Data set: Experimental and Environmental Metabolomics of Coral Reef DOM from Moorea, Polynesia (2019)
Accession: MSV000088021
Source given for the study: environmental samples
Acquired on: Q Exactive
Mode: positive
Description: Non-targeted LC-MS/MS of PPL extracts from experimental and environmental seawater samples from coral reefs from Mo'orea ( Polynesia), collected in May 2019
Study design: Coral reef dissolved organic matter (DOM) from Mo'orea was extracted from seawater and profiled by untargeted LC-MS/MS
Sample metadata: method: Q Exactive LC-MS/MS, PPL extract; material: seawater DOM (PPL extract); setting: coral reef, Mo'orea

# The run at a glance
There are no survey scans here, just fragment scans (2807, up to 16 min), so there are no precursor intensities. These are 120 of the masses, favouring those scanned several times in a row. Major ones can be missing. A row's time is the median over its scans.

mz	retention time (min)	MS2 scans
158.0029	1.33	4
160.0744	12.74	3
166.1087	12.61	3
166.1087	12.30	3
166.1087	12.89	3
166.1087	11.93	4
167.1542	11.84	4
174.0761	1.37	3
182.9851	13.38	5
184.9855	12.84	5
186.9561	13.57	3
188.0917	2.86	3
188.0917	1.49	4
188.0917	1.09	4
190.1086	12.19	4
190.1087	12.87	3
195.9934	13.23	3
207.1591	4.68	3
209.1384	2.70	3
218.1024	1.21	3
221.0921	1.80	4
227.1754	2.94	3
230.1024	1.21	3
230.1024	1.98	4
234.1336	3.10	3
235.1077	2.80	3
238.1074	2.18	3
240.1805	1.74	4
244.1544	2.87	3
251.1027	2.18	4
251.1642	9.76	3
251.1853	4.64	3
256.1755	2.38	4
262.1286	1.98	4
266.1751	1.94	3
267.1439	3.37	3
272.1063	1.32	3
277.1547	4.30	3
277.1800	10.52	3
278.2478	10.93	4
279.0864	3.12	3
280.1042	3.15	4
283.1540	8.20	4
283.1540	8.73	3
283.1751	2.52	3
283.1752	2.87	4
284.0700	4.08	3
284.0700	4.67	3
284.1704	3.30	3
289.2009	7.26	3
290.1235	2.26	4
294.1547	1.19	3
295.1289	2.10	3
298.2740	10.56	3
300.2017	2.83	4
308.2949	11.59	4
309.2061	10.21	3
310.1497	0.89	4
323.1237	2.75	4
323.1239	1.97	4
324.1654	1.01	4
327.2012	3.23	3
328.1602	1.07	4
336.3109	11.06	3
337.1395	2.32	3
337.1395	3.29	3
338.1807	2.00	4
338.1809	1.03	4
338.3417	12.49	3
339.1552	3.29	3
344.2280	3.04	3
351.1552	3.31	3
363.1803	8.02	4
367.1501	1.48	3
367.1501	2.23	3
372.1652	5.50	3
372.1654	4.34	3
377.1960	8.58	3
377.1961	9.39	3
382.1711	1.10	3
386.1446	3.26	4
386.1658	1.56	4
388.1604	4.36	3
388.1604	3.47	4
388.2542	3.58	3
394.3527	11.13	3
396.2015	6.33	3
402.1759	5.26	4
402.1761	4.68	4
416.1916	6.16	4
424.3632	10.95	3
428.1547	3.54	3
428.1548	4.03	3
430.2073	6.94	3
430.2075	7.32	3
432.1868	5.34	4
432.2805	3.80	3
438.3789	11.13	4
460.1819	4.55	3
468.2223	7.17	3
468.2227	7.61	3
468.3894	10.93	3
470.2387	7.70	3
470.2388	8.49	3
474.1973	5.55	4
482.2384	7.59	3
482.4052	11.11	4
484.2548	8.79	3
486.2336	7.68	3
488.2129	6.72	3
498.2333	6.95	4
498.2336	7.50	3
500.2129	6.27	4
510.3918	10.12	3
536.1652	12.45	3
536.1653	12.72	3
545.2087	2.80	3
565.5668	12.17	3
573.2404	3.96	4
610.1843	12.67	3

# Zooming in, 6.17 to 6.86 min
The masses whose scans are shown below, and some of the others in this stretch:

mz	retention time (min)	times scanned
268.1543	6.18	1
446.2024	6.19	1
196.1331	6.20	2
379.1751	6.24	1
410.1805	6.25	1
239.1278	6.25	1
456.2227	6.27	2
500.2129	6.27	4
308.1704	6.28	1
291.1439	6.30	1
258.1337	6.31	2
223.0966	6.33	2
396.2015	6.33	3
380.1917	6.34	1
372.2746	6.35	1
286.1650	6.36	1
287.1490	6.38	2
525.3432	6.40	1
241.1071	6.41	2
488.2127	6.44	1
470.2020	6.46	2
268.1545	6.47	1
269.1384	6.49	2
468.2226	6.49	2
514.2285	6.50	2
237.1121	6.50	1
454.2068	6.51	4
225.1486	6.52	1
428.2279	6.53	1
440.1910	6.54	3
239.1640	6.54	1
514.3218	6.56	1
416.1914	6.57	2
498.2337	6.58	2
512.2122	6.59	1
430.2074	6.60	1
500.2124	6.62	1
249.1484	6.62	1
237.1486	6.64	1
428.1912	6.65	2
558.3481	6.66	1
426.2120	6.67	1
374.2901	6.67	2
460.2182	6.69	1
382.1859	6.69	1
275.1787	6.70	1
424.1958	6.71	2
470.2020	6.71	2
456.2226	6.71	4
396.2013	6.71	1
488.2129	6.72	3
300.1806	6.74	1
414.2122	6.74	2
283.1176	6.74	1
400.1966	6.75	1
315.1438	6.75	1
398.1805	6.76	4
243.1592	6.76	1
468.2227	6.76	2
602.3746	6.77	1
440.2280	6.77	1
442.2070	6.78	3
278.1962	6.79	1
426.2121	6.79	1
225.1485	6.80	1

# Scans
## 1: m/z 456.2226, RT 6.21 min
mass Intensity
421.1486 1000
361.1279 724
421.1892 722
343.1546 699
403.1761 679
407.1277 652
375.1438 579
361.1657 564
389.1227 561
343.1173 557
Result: C22H34NO9+; most likely C22H30O9 as [M+NH4]+. No structure assigned.

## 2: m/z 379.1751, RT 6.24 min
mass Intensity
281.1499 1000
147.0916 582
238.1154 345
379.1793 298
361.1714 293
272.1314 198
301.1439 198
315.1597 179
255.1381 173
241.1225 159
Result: Best ion formula, uncertain: C20H27O7+. (p = 0.84).
Peak formulas, by exact mass:
- 241.1225 = C16H17O2+
- 255.1381 = C17H19O2+
- 301.1439 = C18H21O4+
- 315.1597 = C19H23O4+
- 379.1793 = C20H27O7+ (precursor)

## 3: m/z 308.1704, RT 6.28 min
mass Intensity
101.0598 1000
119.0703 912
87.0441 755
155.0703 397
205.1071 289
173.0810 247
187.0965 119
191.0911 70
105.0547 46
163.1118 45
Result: [M+NH4]+ of C13H22O7; best candidate, uncertain: COC(=O)CC(C)OC(=O)CC(C)OC(=O)CC(C)O. (p = 0.51).
Possible structures for C13H22O7 [M+NH4]+ (probability):
- COC(=O)CC(C)OC(=O)CC(C)OC(=O)CC(C)O: 51%
- other: 49%
Peak formulas, by exact mass:
- 87.0441 = C4H7O2+
- 101.0598 = C5H9O2+
- 105.0547 = C4H9O3+
- 119.0703 = C5H11O3+
- 155.0703 = C8H11O3+
- 163.1118 = C11H15O+
- 173.0810 = C8H13O4+
- 187.0965 = C9H15O4+
- 191.0911 = C8H15O5+
- 205.1071 = C9H17O5+

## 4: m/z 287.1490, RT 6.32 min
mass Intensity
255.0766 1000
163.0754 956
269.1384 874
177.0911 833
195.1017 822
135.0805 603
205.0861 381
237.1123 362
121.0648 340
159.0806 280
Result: C14H23O6+; most likely C14H22O6 as [M+H]+. No structure assigned. (p = 0.99).
Peak formulas, by exact mass:
- 121.0648 = C8H9O+
- 135.0805 = C9H11O+
- 159.0806 = C11H11O+
- 177.0911 = C11H13O2+
- 195.1017 = C11H15O3+
- 205.0861 = C12H13O3+
- 237.1123 = C13H17O4+
- 269.1384 = C14H21O5+

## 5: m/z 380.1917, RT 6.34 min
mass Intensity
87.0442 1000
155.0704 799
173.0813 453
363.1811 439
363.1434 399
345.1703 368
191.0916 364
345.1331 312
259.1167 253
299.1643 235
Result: Best ion formula, uncertain: C16H30NO9+. This ion alone may not settle the call.

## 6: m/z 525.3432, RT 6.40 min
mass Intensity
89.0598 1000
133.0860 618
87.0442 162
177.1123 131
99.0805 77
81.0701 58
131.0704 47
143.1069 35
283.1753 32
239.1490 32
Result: By mass alone: 133.0860 C6H13O3+, 99.0805 C6H11O+, 89.0598 C4H9O2+, 87.0442 C4H7O2+, 81.0701 C6H9+. Tentative formulas, best first: C29H49O8+, score 0.27. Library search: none.

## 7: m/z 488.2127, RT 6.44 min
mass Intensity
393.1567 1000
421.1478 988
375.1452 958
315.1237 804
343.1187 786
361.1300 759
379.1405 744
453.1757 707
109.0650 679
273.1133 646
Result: C22H34NO11+; most likely C22H30O11 as [M+NH4]+. No structure assigned.

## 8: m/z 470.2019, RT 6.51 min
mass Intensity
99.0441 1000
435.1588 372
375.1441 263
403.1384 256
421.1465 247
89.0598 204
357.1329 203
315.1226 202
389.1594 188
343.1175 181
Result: C22H32NO10+; most likely C22H28O10 as [M+NH4]+. No structure assigned. (p = 0.88).
Peak formulas, by exact mass:
- 89.0598 = C4H9O2+
- 99.0441 = C5H7O2+
- 343.1175 = C19H19O6+
- 357.1329 = C20H21O6+
- 375.1441 = C20H23O7+
- 389.1594 = C21H25O7+
- 403.1384 = C21H23O8+

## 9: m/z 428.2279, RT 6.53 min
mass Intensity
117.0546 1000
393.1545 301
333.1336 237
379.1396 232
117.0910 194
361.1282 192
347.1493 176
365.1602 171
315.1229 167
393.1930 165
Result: C21H34NO8+; most likely C21H30O8 as [M+NH4]+. No structure assigned. (p = 0.83).
Peak formulas, by exact mass:
- 117.0546 = C5H9O3+
- 117.0910 = C6H13O2+
- 315.1229 = C18H19O5+
- 333.1336 = C18H21O6+
- 347.1493 = C19H23O6+
- 365.1602 = C19H25O7+

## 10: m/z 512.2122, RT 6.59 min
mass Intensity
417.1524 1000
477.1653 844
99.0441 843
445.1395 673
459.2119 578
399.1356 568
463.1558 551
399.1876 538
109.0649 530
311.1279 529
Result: Ion formula C24H34NO11+; adduct and structure open. This scan alone may not settle the call.

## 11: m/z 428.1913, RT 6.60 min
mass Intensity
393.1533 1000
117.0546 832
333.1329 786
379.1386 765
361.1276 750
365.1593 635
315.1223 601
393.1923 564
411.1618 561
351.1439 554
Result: C20H30NO9+; most likely C20H26O9 as [M+NH4]+. No structure assigned. (p = 0.97).
Peak formulas, by exact mass:
- 117.0546 = C5H9O3+
- 315.1223 = C18H19O5+
- 333.1329 = C18H21O6+
- 351.1439 = C18H23O7+
- 361.1276 = C19H21O7+
- 365.1593 = C19H25O7+
- 379.1386 = C19H23O8+

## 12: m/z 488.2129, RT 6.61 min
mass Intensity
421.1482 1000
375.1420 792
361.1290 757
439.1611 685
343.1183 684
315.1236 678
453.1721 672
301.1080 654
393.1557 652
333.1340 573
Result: Ion formula C22H34NO11+; adduct and structure open. (p = 0.98).
Peak formulas, by exact mass:
- 343.1183 = C19H19O6+
- 361.1290 = C19H21O7+
- 393.1557 = C20H25O8+
- 439.1611 = C21H27O10+

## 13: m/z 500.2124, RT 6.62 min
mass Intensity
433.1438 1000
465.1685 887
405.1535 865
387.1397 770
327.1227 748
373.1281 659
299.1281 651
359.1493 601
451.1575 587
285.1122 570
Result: Ion formula C23H34NO11+; adduct and structure open. (p = 1.00).
Peak formulas, by exact mass:
- 359.1493 = C20H23O6+
- 373.1281 = C20H21O7+
- 405.1535 = C21H25O8+

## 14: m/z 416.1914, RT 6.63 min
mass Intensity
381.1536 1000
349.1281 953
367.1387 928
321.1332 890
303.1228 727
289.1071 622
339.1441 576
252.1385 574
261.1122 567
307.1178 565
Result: Ion formula C19H30NO9+; adduct and structure open. (p = 1.00).
Peak formulas, by exact mass:
- 252.1385 = C17H18NO+
- 289.1071 = C16H17O5+
- 303.1228 = C17H19O5+
- 307.1178 = C16H19O6+
- 321.1332 = C17H21O6+
- 339.1441 = C17H23O7+
- 349.1281 = C18H21O7+
- 367.1387 = C18H23O8+
- 381.1536 = C19H25O8+

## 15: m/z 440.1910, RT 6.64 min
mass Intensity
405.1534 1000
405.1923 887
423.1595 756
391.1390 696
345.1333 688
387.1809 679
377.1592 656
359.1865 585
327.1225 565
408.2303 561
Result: C21H30NO9+; most likely C21H26O9 as [M+NH4]+. No structure assigned. (p = 0.96).
Peak formulas, by exact mass:
- 327.1225 = C19H19O5+
- 345.1333 = C19H21O6+
- 377.1592 = C20H25O7+
- 391.1390 = C20H23O8+
- 405.1534 = C21H25O8+

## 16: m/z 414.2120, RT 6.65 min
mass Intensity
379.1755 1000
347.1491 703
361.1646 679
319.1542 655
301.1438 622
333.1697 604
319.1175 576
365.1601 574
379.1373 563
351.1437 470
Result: C20H32NO8+; most likely C20H28O8 as [M+NH4]+. No structure assigned. (p = 0.99).
Peak formulas, by exact mass:
- 301.1438 = C18H21O4+
- 319.1175 = C17H19O6+
- 319.1542 = C18H23O5+
- 333.1697 = C19H25O5+
- 347.1491 = C19H23O6+
- 351.1437 = C18H23O7+
- 361.1646 = C20H25O6+
- 365.1601 = C19H25O7+
- 379.1755 = C20H27O7+

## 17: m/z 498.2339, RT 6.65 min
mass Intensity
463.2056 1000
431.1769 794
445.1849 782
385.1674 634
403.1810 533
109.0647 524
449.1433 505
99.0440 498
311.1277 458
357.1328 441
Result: Best ion formula, uncertain: C24H36NO10+.

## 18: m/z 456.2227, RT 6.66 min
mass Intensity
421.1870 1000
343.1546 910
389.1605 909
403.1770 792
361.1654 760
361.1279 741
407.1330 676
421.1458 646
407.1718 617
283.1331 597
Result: C22H34NO9+; most likely C22H30O9 as [M+NH4]+. No structure assigned.

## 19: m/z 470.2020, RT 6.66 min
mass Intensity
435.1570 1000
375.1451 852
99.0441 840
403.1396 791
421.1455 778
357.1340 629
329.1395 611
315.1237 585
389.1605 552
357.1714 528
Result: Ion formula C22H32NO10+; adduct and structure open.

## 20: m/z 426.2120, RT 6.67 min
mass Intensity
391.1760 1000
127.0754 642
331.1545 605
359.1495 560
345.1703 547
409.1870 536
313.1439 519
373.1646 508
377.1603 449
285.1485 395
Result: C21H32NO8+; most likely C21H28O8 as [M+NH4]+. No structure assigned. (p = 0.97).
Peak formulas, by exact mass:
- 127.0754 = C7H11O2+
- 285.1485 = C18H21O3+
- 313.1439 = C19H21O4+
- 331.1545 = C19H23O5+
- 345.1703 = C20H25O5+
- 359.1495 = C20H23O6+
- 373.1646 = C21H25O6+
- 377.1603 = C20H25O7+
- 391.1760 = C21H27O7+
- 409.1870 = C21H29O8+

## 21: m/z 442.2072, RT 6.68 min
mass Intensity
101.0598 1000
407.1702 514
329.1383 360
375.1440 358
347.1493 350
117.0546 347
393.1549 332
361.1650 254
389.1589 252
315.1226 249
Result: C21H32NO9+; most likely C21H28O9 as [M+NH4]+. No structure assigned. (p = 0.99).
Peak formulas, by exact mass:
- 101.0598 = C5H9O2+
- 117.0546 = C5H9O3+
- 315.1226 = C18H19O5+
- 329.1383 = C19H21O5+
- 347.1493 = C19H23O6+
- 361.1650 = C20H25O6+
- 375.1440 = C20H23O7+
- 389.1589 = C21H25O7+
- 393.1549 = C20H25O8+
- 407.1702 = C21H27O8+

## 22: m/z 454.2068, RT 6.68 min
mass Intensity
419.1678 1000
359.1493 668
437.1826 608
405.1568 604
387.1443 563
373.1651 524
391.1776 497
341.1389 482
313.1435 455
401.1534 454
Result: C22H32NO9+; most likely C22H28O9 as [M+NH4]+. No structure assigned. (p = 0.97).
Peak formulas, by exact mass:
- 313.1435 = C19H21O4+
- 341.1389 = C20H21O5+
- 359.1493 = C20H23O6+
- 373.1651 = C21H25O6+
- 387.1443 = C21H23O7+

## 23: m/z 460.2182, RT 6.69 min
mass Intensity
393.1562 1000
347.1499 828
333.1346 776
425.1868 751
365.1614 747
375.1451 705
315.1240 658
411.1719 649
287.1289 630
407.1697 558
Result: C21H34NO10+; most likely C21H30O10 as [M+NH4]+. No structure assigned.

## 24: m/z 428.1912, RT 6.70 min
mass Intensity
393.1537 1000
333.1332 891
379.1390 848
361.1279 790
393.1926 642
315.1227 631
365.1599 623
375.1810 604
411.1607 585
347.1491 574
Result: C20H30NO9+; most likely C20H26O9 as [M+NH4]+. No structure assigned. (p = 0.96).
Peak formulas, by exact mass:
- 315.1227 = C18H19O5+
- 333.1332 = C18H21O6+
- 347.1491 = C19H23O6+
- 361.1279 = C19H21O7+
- 365.1599 = C19H25O7+
- 379.1390 = C19H23O8+
- 393.1537 = C20H25O8+

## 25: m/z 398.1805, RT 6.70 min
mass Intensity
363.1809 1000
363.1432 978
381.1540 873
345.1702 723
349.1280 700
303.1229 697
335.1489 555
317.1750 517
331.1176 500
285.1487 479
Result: C19H28NO8+; most likely C19H24O8 as [M+NH4]+. No structure assigned. (p = 0.97).
Peak formulas, by exact mass:
- 285.1487 = C18H21O3+
- 303.1229 = C17H19O5+
- 331.1176 = C18H19O6+
- 335.1489 = C18H23O6+
- 349.1280 = C18H21O7+
- 363.1432 = C19H23O7+
- 381.1540 = C19H25O8+

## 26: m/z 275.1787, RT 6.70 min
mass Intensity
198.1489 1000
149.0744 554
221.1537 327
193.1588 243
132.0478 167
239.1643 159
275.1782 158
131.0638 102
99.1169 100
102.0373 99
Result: By mass alone: 99.1169 C7H15+. No confident formula. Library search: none.

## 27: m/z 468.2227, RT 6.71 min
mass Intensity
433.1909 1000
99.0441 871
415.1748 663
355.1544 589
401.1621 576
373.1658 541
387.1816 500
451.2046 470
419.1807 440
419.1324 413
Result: Ion formula C23H34NO9+; adduct and structure open. (p = 0.99).
Peak formulas, by exact mass:
- 99.0441 = C5H7O2+
- 355.1544 = C21H23O5+
- 373.1658 = C21H25O6+
- 415.1748 = C23H27O7+

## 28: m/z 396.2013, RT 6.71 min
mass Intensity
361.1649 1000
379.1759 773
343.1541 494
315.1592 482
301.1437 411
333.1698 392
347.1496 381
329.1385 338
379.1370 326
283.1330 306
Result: C20H30NO7+; most likely C20H26O7 as [M+NH4]+. No structure assigned. (p = 0.95).
Peak formulas, by exact mass:
- 283.1330 = C18H19O3+
- 301.1437 = C18H21O4+
- 315.1592 = C19H23O4+
- 329.1385 = C19H21O5+
- 333.1698 = C19H25O5+
- 343.1541 = C20H23O5+
- 347.1496 = C19H23O6+
- 361.1649 = C20H25O6+
- 379.1759 = C20H27O7+

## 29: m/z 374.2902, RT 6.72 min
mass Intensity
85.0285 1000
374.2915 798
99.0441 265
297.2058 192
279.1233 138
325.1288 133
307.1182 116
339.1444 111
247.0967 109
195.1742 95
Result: Ion formula C20H40NO5+; adduct and structure open. (p = 0.97).
Peak formulas, by exact mass:
- 85.0285 = C4H5O2+
- 99.0441 = C5H7O2+
- 195.1742 = C13H23O+
- 297.2058 = C17H29O4+
- 374.2915 = C20H40NO5+ (precursor)

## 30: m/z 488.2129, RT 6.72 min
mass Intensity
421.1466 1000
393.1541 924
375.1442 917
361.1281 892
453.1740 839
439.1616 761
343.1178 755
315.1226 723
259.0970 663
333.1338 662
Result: C22H34NO11+; most likely C22H30O11 as [M+NH4]+. No structure assigned. (p = 0.75).
Peak formulas, by exact mass:
- 259.0970 = C15H15O4+
- 343.1178 = C19H19O6+
- 361.1281 = C19H21O7+
- 375.1442 = C20H23O7+
- 393.1541 = C20H25O8+

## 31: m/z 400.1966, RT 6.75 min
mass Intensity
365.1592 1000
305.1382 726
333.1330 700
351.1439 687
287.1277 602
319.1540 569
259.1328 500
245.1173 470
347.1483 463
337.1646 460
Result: C19H30NO8+; most likely C19H26O8 as [M+NH4]+. No structure assigned. (p = 0.98).
Peak formulas, by exact mass:
- 259.1328 = C16H19O3+
- 287.1277 = C17H19O4+
- 305.1382 = C17H21O5+
- 319.1540 = C18H23O5+
- 333.1330 = C18H21O6+
- 337.1646 = C18H25O6+
- 347.1483 = C19H23O6+
- 351.1439 = C18H23O7+
- 365.1592 = C19H25O7+

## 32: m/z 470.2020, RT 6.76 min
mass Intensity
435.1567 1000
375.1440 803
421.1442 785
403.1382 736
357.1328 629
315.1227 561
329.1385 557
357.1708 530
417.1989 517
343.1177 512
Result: Ion formula C22H32NO10+; adduct and structure open. (p = 1.00).
Peak formulas, by exact mass:
- 329.1385 = C19H21O5+
- 343.1177 = C19H19O6+
- 357.1328 = C20H21O6+
- 357.1708 = C21H25O5+
- 375.1440 = C20H23O7+
- 403.1382 = C21H23O8+
- 417.1989 = C19H31NO9+•

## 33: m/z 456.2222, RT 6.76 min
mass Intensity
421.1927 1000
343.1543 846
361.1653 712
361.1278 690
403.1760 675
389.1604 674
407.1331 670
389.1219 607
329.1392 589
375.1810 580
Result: C22H34NO9+; most likely C22H30O9 as [M+NH4]+. No structure assigned. (p = 0.99).
Peak formulas, by exact mass:
- 329.1392 = C19H21O5+
- 343.1543 = C20H23O5+
- 361.1278 = C19H21O7+
- 361.1653 = C20H25O6+
- 375.1810 = C21H27O6+
- 389.1604 = C21H25O7+
- 403.1760 = C22H27O7+

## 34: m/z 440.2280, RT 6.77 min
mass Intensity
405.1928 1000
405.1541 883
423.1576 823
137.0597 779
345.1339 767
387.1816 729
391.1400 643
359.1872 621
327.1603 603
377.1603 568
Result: Ion formula C22H34NO8+; adduct and structure open.

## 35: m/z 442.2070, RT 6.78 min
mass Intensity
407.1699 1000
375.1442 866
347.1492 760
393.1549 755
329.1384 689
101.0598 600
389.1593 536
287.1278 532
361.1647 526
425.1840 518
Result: C21H32NO9+; most likely C21H28O9 as [M+NH4]+. No structure assigned. (p = 0.98).
Peak formulas, by exact mass:
- 101.0598 = C5H9O2+
- 329.1384 = C19H21O5+
- 347.1492 = C19H23O6+
- 361.1647 = C20H25O6+
- 375.1442 = C20H23O7+
- 389.1593 = C21H25O7+
- 393.1549 = C20H25O8+
- 407.1699 = C21H27O8+

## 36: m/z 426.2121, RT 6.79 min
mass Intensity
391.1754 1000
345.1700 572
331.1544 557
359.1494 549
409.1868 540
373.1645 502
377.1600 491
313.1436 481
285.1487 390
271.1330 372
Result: Ion formula C21H32NO8+; adduct and structure open. (p = 1.00).
Peak formulas, by exact mass:
- 285.1487 = C18H21O3+
- 313.1436 = C19H21O4+
- 331.1544 = C19H23O5+
- 345.1700 = C20H25O5+
- 359.1494 = C20H23O6+
- 373.1645 = C21H25O6+
- 377.1600 = C20H25O7+
- 391.1754 = C21H27O7+
- 409.1868 = C21H29O8+

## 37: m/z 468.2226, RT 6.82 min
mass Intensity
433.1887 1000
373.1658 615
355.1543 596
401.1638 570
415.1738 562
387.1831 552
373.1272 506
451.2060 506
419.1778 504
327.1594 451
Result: C23H34NO9+; most likely C23H30O9 as [M+NH4]+. No structure assigned.

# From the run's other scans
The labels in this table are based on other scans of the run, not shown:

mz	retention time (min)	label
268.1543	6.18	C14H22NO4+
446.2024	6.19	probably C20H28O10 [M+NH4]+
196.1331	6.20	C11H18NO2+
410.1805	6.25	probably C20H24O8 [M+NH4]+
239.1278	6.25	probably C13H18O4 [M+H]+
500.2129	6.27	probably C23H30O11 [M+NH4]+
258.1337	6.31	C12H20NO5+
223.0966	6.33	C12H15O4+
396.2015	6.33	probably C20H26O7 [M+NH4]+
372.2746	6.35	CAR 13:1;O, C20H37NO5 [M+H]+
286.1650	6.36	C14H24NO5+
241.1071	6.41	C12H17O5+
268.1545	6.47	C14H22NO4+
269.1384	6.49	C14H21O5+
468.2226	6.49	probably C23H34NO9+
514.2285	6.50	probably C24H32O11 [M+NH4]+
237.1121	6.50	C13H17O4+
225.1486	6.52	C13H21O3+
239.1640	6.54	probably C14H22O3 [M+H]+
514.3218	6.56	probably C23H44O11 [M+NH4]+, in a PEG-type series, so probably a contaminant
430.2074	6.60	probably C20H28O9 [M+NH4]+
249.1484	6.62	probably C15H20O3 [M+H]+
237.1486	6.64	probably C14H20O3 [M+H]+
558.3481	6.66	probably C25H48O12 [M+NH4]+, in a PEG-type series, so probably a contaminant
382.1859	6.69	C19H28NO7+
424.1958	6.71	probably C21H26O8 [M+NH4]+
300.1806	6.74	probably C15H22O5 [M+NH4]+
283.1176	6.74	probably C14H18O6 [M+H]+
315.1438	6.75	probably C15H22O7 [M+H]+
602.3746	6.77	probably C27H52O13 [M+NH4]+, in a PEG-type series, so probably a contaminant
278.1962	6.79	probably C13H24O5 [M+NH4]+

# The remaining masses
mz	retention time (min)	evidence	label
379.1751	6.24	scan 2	tentatively C20H27O7+
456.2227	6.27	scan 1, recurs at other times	probably C22H30O9 [M+NH4]+ (perhaps background, or a peak's tail)
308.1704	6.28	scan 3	tentatively COC(=O)CC(C)OC(=O)CC(C)OC(=O)CC(C)O, C13H22O7 [M+NH4]+
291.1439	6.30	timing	probably [M+H]+ of the molecule that gives 308.1704 (tentatively COC(=O)CC(C)OC(=O)CC(C)OC(=O)CC(C)O)
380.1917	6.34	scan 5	tentatively C16H30NO9+
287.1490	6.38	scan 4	probably C14H22O6 [M+H]+
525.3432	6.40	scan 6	unknown
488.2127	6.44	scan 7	probably C22H30O11 [M+NH4]+
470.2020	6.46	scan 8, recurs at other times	probably C22H28O10 [M+NH4]+ (perhaps background, or a peak's tail)
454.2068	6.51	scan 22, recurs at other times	probably C22H28O9 [M+NH4]+ (perhaps background, or a peak's tail)
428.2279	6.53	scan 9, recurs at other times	probably C21H30O8 [M+NH4]+ (perhaps background, or a peak's tail)
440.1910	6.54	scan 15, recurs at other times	probably C21H26O9 [M+NH4]+ (perhaps background, or a peak's tail)
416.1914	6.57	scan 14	C19H30NO9+
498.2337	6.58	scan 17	tentatively C24H36NO10+
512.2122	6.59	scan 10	probably C24H34NO11+
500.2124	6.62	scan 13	C23H34NO11+
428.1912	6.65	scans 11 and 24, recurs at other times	probably C20H26O9 [M+NH4]+ (perhaps background, or a peak's tail)
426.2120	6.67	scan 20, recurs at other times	probably C21H28O8 [M+NH4]+ (perhaps background, or a peak's tail)
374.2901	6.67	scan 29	C20H40NO5+
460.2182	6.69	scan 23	probably C21H30O10 [M+NH4]+
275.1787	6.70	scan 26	unknown
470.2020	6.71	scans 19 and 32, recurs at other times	probably C22H32NO10+ (perhaps background, or a peak's tail)
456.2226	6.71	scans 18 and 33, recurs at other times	probably C22H30O9 [M+NH4]+ (perhaps background, or a peak's tail)
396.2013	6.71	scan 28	probably C20H26O7 [M+NH4]+
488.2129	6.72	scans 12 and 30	probably C22H30O11 [M+NH4]+
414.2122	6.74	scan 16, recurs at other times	probably C20H28O8 [M+NH4]+ (perhaps background, or a peak's tail)
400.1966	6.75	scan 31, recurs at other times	probably C19H26O8 [M+NH4]+ (perhaps background, or a peak's tail)
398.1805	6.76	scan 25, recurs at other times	probably C19H24O8 [M+NH4]+ (perhaps background, or a peak's tail)
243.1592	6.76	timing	probably [M+H-H2O]+ of the molecule that gives 278.1962 (C13H24O5)
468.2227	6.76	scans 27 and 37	probably C23H30O9 [M+NH4]+
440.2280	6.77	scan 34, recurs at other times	probably C22H34NO8+ (perhaps background, or a peak's tail)
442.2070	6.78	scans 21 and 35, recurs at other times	probably C21H28O9 [M+NH4]+ (perhaps background, or a peak's tail)
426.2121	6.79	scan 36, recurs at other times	C21H32NO8+ (perhaps background, or a peak's tail)
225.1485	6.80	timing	probably [M+H-2H2O]+ of the molecule that gives 278.1962 (C13H24O5)

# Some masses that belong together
- At 6.28 min, 2 masses probably come from one molecule, tentatively COC(=O)CC(C)OC(=O)CC(C)OC(=O)CC(C)O (C13H22O7): 308.1704 [M+NH4]+ and 291.1439 [M+H]+.
- At 6.79 min, 3 masses probably come from one molecule, C13H24O5: 278.1962 [M+NH4]+, 243.1592 [M+H-H2O]+ and 225.1485 [M+H-2H2O]+.